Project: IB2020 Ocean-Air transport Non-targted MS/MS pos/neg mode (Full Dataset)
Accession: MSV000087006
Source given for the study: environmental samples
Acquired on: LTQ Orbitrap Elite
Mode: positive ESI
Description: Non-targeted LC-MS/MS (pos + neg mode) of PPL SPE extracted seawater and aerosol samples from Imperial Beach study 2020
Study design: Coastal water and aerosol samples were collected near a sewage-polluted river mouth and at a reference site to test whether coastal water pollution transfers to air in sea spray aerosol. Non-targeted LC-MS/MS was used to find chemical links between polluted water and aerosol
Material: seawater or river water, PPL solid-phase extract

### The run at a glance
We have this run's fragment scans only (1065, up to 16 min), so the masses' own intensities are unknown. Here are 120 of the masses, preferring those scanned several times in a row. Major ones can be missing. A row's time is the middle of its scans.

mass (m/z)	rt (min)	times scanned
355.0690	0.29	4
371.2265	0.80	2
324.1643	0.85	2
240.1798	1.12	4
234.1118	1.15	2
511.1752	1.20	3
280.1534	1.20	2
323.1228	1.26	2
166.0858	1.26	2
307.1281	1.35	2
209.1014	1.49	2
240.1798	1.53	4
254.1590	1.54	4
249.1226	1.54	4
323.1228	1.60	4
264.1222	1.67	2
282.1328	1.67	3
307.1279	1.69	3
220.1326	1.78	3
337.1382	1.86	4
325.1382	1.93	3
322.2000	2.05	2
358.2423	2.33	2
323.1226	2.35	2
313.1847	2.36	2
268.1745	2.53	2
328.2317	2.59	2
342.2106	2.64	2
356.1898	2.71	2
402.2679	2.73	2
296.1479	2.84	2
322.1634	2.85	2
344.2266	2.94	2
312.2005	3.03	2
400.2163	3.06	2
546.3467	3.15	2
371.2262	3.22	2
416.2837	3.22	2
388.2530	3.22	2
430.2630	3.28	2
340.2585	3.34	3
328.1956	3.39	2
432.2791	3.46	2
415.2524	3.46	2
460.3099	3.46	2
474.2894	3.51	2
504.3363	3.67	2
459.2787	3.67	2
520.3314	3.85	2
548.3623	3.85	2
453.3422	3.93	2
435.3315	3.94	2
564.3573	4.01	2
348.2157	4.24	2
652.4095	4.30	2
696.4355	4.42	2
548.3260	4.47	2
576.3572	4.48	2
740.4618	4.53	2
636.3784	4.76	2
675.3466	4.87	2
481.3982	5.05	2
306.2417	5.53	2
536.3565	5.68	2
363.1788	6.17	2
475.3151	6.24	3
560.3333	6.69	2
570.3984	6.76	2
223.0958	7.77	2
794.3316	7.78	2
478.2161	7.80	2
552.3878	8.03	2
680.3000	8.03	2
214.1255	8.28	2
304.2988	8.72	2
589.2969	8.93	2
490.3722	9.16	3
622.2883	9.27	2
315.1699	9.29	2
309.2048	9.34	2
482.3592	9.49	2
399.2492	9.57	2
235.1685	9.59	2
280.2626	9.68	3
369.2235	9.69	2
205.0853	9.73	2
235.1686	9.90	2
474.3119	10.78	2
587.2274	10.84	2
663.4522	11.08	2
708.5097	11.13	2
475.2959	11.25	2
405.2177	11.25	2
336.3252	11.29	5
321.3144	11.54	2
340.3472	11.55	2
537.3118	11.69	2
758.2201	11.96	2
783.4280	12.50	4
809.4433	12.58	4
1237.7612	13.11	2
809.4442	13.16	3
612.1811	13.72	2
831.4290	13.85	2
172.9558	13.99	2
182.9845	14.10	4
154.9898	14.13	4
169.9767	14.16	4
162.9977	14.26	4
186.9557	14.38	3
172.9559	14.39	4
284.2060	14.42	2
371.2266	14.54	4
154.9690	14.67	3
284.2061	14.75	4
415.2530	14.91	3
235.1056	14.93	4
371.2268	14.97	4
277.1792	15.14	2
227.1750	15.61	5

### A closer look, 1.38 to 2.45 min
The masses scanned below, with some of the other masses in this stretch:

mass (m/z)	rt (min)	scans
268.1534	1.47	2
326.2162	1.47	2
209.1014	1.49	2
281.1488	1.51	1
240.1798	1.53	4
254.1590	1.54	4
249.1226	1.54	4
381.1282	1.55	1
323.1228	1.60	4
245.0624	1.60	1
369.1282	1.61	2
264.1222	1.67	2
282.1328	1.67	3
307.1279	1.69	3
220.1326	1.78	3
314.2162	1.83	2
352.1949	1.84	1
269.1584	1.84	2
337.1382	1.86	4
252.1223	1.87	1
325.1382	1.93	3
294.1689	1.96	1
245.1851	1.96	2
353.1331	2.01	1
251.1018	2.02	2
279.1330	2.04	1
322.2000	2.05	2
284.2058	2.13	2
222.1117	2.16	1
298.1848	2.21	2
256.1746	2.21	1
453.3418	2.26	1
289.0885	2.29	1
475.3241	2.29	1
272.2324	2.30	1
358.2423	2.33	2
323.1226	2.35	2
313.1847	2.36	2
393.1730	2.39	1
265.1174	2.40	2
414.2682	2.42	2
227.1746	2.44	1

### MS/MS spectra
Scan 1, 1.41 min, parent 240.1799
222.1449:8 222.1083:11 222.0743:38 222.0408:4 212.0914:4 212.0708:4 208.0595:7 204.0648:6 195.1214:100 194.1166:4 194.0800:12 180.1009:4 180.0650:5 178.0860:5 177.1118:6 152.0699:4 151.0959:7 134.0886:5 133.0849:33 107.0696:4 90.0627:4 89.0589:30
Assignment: Mass differences fit C2H7N to 195.1214. [M+NH4]+ of C10H22O5; best candidate, uncertain: 3,6,9,12-Tetraoxatetradecan-1-ol, CCOCCOCCOCCOCCO. (p = 0.62).
Chance of each structure for C10H22O5 [M+NH4]+:
- 3,6,9,12-Tetraoxatetradecan-1-ol, CCOCCOCCOCCOCCO (0.62)
- not listed (0.38)

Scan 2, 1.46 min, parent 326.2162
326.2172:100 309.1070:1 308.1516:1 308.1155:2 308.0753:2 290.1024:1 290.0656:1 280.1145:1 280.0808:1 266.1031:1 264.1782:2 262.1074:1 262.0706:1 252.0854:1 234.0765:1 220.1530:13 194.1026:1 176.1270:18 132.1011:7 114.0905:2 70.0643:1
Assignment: Candidate ion formulas, none certain: C14H32NO7+, score 0.55. Under C14H32NO7+: peaks explained: 264.1782 C12H26NO5+, 220.1530 C10H22NO4+, 176.1270 C8H18NO3+.

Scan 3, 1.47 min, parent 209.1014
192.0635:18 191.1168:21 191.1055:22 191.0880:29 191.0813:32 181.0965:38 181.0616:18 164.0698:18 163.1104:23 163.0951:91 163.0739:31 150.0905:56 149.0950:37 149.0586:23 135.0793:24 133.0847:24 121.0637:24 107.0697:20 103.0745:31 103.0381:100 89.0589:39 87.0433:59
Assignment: Mass differences fit CH2O2 to 163.0951. Small ions: 133.0847 C6H13O3+, 103.0745 C5H11O2+, 103.0381 C4H7O3+, 89.0589 C4H9O2+, 87.0433 C4H7O2+. Commonly read as 133.0847 (polyethylene glycol unit), 89.0589 (polyethylene glycol unit), though other structures fit. Candidate ion formulas, none certain: C8H17O6+, score 0.91. Top candidate: [M+H]+ of C8H16O6.

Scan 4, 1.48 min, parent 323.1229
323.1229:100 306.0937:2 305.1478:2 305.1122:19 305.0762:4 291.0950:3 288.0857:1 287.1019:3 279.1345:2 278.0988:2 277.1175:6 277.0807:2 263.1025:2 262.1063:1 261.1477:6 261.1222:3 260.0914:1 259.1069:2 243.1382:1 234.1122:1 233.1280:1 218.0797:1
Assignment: Mass differences fit H2O to 305.1122, CH4O to 291.0950, 2 H2O to 287.1019, CH2O2 to 277.1175. Ion formula C15H19N2O6+; adduct and structure open.

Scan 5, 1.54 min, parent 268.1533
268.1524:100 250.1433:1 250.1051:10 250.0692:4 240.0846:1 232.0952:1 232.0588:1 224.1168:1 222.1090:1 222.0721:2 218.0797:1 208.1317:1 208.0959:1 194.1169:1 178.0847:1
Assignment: Ion formula C14H22NO4+; adduct and structure open. This scan alone may not settle the call.

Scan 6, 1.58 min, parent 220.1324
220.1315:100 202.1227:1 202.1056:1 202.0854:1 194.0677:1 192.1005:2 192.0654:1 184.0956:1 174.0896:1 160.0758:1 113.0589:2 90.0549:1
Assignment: Mass differences fit C2H4 to 192.1005, C2H6O to 174.0896. Assigned ions: 192.1005 C11H14NO2+, 174.0896 C11H12NO+, 113.0589 C6H9O2+. Ion formula C13H18NO2+; adduct and structure open.

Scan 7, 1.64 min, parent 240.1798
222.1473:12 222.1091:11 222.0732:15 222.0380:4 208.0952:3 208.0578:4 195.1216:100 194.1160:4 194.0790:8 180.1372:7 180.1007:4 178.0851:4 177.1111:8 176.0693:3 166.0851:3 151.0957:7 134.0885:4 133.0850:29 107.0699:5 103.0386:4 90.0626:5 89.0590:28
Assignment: Mass differences fit C2H7N to 195.1216. Likely formula C10H22O5 ([M+NH4]+, ion C10H26NO5+). (p = 0.78). Class: Organooxygen compounds. This scan alone may not settle the call.
Chance of each structure for C10H22O5 [M+NH4]+:
- 3,6,9,12-Tetraoxatetradecan-1-ol, CCOCCOCCOCCOCCO (0.35)
- not listed (0.65)

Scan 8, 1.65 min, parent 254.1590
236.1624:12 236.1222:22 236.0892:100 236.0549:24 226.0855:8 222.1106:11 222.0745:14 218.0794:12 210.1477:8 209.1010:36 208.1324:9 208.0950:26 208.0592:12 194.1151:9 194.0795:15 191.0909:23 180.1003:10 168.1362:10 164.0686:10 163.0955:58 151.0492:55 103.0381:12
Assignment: Mass differences fit C2H7N to 209.1010, C3H9NO2 to 163.0955. Ion formula C10H24NO6+; adduct and structure open. This scan alone may not settle the call.

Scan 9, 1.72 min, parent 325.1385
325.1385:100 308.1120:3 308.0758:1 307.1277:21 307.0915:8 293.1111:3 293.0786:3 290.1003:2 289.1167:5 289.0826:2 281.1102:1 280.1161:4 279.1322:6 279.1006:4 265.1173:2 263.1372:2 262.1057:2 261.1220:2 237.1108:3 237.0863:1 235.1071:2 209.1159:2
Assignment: Mass differences fit H2O to 307.1277, 2 H2O to 289.1167, CH3NO to 280.1161, CH2O2 to 279.1322. Fragments: 307.1277 C15H19N2O5+, 293.1111 C14H17N2O5+, 289.1167 C15H17N2O4+, 280.1161 C14H18NO5+, 279.1322 C14H19N2O4+, 237.1108 C13H17O4+. Likely formula C15H20N2O6 ([M+H]+, ion C15H21N2O6+). (p = 0.79)

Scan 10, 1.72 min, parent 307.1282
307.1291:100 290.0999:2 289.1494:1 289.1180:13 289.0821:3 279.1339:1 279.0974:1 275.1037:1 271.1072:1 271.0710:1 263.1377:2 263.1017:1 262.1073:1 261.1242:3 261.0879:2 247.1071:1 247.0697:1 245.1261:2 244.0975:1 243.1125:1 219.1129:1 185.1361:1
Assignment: Mass differences fit NH3 to 290.0999, CO2 to 263.1377.

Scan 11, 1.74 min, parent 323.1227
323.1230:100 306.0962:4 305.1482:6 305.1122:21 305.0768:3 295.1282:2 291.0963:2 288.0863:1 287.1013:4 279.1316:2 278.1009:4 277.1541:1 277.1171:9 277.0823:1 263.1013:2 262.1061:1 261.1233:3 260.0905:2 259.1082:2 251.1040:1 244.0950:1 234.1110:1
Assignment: Mass differences fit NH3 to 306.0962, H2O to 305.1122, CH3NO to 278.1009, CH2O2 to 277.1171. Fragment formulas: 306.0962 C15H16NO6+, 287.1013 C15H15N2O4+, 279.1316 C14H19N2O4+, 278.1009 C14H16NO5+, 277.1171 C14H17N2O4+, 260.0905 C14H14NO4+. Ion formula C15H19N2O6+; adduct and structure open.

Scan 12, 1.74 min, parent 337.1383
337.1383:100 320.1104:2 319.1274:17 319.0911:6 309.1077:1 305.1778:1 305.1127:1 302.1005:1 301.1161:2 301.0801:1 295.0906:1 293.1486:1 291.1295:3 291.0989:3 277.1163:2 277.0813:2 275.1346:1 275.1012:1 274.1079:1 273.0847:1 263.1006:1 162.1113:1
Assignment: Mass differences fit NH3 to 320.1104, H2O to 319.1274, 2 H2O to 301.1161, C2H4O2 to 277.1163. Best ion formula, uncertain: C16H21N2O6+. (p = 0.85)

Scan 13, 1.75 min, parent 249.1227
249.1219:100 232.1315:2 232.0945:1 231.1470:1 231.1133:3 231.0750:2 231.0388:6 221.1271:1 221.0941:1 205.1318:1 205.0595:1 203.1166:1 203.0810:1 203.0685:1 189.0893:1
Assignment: Mass differences fit CO to 221.1271, CO2 to 205.1318, CH2O2 to 203.1166. Ion formula C13H17N2O3+; adduct and structure open. This scan alone may not settle the call.

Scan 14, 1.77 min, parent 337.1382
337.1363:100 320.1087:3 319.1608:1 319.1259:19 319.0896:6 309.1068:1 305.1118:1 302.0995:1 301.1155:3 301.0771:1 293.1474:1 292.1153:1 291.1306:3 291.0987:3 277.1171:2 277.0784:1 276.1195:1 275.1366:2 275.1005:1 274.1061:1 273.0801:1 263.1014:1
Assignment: Mass differences fit H2O to 319.1259, 2 H2O to 301.1155, CH2O2 to 291.1306. Peaks explained: 319.1259 C16H19N2O5+, 301.1155 C16H17N2O4+, 277.1171 C14H17N2O4+, 275.1366 C15H19N2O3+. Best ion formula, uncertain: C16H21N2O6+. (p = 0.85)

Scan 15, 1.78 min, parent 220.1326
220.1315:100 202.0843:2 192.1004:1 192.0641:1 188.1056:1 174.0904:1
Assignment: Mass differences fit C2H4 to 192.1004, CH4O to 188.1056, C2H6O to 174.0904. Best ion formula, uncertain: C13H18NO2+. (p = 0.53)

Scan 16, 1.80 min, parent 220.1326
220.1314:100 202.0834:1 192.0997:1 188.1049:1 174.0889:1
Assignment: Mass differences fit C2H4 to 192.0997, CH4O to 188.1049. Assigned product ions: 192.0997 C11H14NO2+, 188.1049 C12H14NO+. Likely formula C13H17NO2 ([M+H]+, ion C13H18NO2+). (p = 0.89).
Chance of each structure for C13H17NO2 [M+H]+:
- ethyl 5-cyclopropyl-2-ethylpyridine-3-carboxylate, CCOC(=O)c1cc(C2CC2)cnc1CC (0.14)
- not listed (0.86)

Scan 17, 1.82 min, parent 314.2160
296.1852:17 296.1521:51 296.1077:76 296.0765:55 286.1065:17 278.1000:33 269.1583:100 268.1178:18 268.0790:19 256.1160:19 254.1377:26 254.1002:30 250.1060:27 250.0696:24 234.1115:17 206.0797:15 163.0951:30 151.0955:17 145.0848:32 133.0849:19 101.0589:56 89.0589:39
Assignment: Mass differences fit C2H7N to 269.1583. Fragment formulas: 269.1583 C11H25O7+, 145.0848 C7H13O3+, 101.0589 C5H9O2+, 89.0589 C4H9O2+. Likely formula C13H28O7 ([M+NH4]+, ion C13H32NO7+).

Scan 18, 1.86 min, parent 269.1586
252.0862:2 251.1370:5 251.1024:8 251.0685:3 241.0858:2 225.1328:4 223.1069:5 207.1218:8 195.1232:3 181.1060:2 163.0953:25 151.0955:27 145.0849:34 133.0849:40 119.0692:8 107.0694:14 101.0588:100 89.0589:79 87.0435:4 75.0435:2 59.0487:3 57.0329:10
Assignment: Candidate ion formulas, none certain: C11H25O7+, score 0.74. Top candidate: [M+H]+ of C11H24O7. Under C11H25O7+: fragments: 145.0849 C7H13O3+, 133.0849 C6H13O3+, 101.0588 C5H9O2+, 89.0589 C4H9O2+.

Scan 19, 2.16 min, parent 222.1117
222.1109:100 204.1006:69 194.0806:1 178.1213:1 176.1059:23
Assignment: Mass differences fit H2O to 204.1006, CH2O2 to 176.1059. Fragment formulas: 204.1006 C12H14NO2+, 176.1059 C11H14NO+. Likely formula C12H15NO3 ([M+H]+, ion C12H16NO3+). (p = 0.90)

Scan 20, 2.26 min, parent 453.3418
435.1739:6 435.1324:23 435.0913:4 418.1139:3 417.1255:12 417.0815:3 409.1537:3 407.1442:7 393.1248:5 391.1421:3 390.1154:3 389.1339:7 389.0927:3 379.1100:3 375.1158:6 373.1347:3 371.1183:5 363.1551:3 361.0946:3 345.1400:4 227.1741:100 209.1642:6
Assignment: Best ion formula, uncertain: C24H45N4O4+. This scan alone may not settle the call. (p = 0.78)

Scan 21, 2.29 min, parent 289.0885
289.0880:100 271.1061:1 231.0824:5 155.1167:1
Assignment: Best ion formula, uncertain: C10H18NaO8+. (p = 0.82).
Chance of each structure for C10H18O8 [M+Na]+:
- COCC1OC(OC)C(OCC(=O)O)C(O)C1O (0.12)
- COCC1OC(OC)C(O)C(OCC(=O)O)C1O (0.04)
- not listed (0.84)

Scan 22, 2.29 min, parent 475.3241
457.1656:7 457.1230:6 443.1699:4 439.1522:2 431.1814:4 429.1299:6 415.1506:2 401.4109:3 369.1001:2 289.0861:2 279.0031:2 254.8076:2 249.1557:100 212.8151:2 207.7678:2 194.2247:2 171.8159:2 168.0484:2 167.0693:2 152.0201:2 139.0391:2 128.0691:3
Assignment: Best ion formula, uncertain: C24H44N4NaO4+. Another ion of the same compound would help confirm this. (p = 0.88)

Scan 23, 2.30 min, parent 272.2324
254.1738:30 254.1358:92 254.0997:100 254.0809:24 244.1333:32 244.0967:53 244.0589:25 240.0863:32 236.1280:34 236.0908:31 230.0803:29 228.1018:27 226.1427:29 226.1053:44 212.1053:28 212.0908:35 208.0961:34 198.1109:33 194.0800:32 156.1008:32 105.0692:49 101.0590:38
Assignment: Best ion formula, uncertain: C14H30N3O2+. This scan alone may not settle the call.

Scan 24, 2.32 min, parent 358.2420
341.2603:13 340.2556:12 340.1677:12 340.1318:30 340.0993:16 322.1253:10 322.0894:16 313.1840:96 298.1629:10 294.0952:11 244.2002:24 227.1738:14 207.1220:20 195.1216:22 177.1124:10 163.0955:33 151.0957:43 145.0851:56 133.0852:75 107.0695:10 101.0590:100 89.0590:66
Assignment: Mass differences fit C2H7N to 313.1840. Likely formula C15H32O8 ([M+NH4]+, ion C15H36NO8+). (p = 0.83)

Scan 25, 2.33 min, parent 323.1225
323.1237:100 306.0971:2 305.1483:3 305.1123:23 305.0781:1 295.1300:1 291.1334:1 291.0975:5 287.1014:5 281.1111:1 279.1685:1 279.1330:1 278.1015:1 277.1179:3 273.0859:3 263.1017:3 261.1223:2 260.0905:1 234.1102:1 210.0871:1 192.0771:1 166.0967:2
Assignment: Mass differences fit 2 H2O to 287.1014, C2H4O2 to 263.1017. Small ions: 166.0967 C8H12N3O+. Candidate ion formulas, none certain: C13H21ClN4NaO2+, score 0.13.

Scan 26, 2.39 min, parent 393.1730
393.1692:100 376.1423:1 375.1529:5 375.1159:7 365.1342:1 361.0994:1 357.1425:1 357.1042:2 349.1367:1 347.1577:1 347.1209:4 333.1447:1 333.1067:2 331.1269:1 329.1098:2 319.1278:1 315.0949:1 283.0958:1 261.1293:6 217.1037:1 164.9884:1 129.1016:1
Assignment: Mass differences fit C5H8O4 to 261.1293. Small ions: 129.1016 C6H13N2O+.

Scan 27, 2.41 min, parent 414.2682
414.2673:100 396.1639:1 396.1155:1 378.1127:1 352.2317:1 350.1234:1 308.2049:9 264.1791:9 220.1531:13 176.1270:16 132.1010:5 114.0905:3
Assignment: Fragments: 220.1531 C10H22NO4+, 176.1270 C8H18NO3+. Likely formula C18H39NO9 ([M+H]+, ion C18H40NO9+). (p = 0.82).
Chance of each structure for C18H39NO9 [M+H]+:
- OCCOCCOCCNCCOCCOCCOCCOCCOCCO (0.19)
- OCCOCCOCCN(CCOCCOCCO)CCOCCOCCO (0.11)
- OCCOCCOCCOCCOCCN(CCOCCO)CCOCCO (in silico) (0.03)
- not listed (0.67)

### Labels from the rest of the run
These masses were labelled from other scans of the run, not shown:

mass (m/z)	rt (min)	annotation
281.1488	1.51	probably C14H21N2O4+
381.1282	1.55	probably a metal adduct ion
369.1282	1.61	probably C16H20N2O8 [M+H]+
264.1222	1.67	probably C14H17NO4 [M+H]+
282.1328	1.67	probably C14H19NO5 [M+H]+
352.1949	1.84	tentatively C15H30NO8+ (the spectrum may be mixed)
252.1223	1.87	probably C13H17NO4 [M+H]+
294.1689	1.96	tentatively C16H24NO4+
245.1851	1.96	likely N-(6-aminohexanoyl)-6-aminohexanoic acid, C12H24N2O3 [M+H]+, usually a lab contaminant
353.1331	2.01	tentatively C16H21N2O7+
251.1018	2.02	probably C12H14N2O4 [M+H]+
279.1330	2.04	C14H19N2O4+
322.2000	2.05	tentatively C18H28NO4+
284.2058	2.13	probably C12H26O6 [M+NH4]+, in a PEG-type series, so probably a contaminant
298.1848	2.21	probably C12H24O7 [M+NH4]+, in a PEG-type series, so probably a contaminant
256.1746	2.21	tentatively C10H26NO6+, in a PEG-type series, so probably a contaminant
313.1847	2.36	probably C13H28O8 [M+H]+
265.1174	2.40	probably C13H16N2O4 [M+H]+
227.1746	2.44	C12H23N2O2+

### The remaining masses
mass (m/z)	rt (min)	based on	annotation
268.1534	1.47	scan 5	probably C14H22NO4+
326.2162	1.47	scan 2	not assigned
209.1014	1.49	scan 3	not assigned
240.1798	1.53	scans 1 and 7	tentatively 3,6,9,12-Tetraoxatetradecan-1-ol, C10H22O5 [M+NH4]+, usually a lab contaminant
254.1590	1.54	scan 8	probably C10H24NO6+
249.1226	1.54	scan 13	probably C13H17N2O3+
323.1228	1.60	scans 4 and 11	probably C15H19N2O6+
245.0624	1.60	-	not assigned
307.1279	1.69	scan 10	not assigned
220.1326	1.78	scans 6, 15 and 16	probably C13H17NO2 [M+H]+
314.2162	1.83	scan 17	probably C13H28O7 [M+NH4]+
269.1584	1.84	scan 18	not assigned
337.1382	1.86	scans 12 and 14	tentatively C16H21N2O6+
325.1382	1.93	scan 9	probably C15H20N2O6 [M+H]+
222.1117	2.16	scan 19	probably C12H15NO3 [M+H]+
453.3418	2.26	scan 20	tentatively C24H45N4O4+
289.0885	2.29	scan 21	tentatively C10H18NaO8+
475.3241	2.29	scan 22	tentatively C24H44N4NaO4+
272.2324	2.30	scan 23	tentatively C14H30N3O2+
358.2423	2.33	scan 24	probably C15H32O8 [M+NH4]+
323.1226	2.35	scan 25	not assigned
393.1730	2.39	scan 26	not assigned
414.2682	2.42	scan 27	probably C18H39NO9 [M+H]+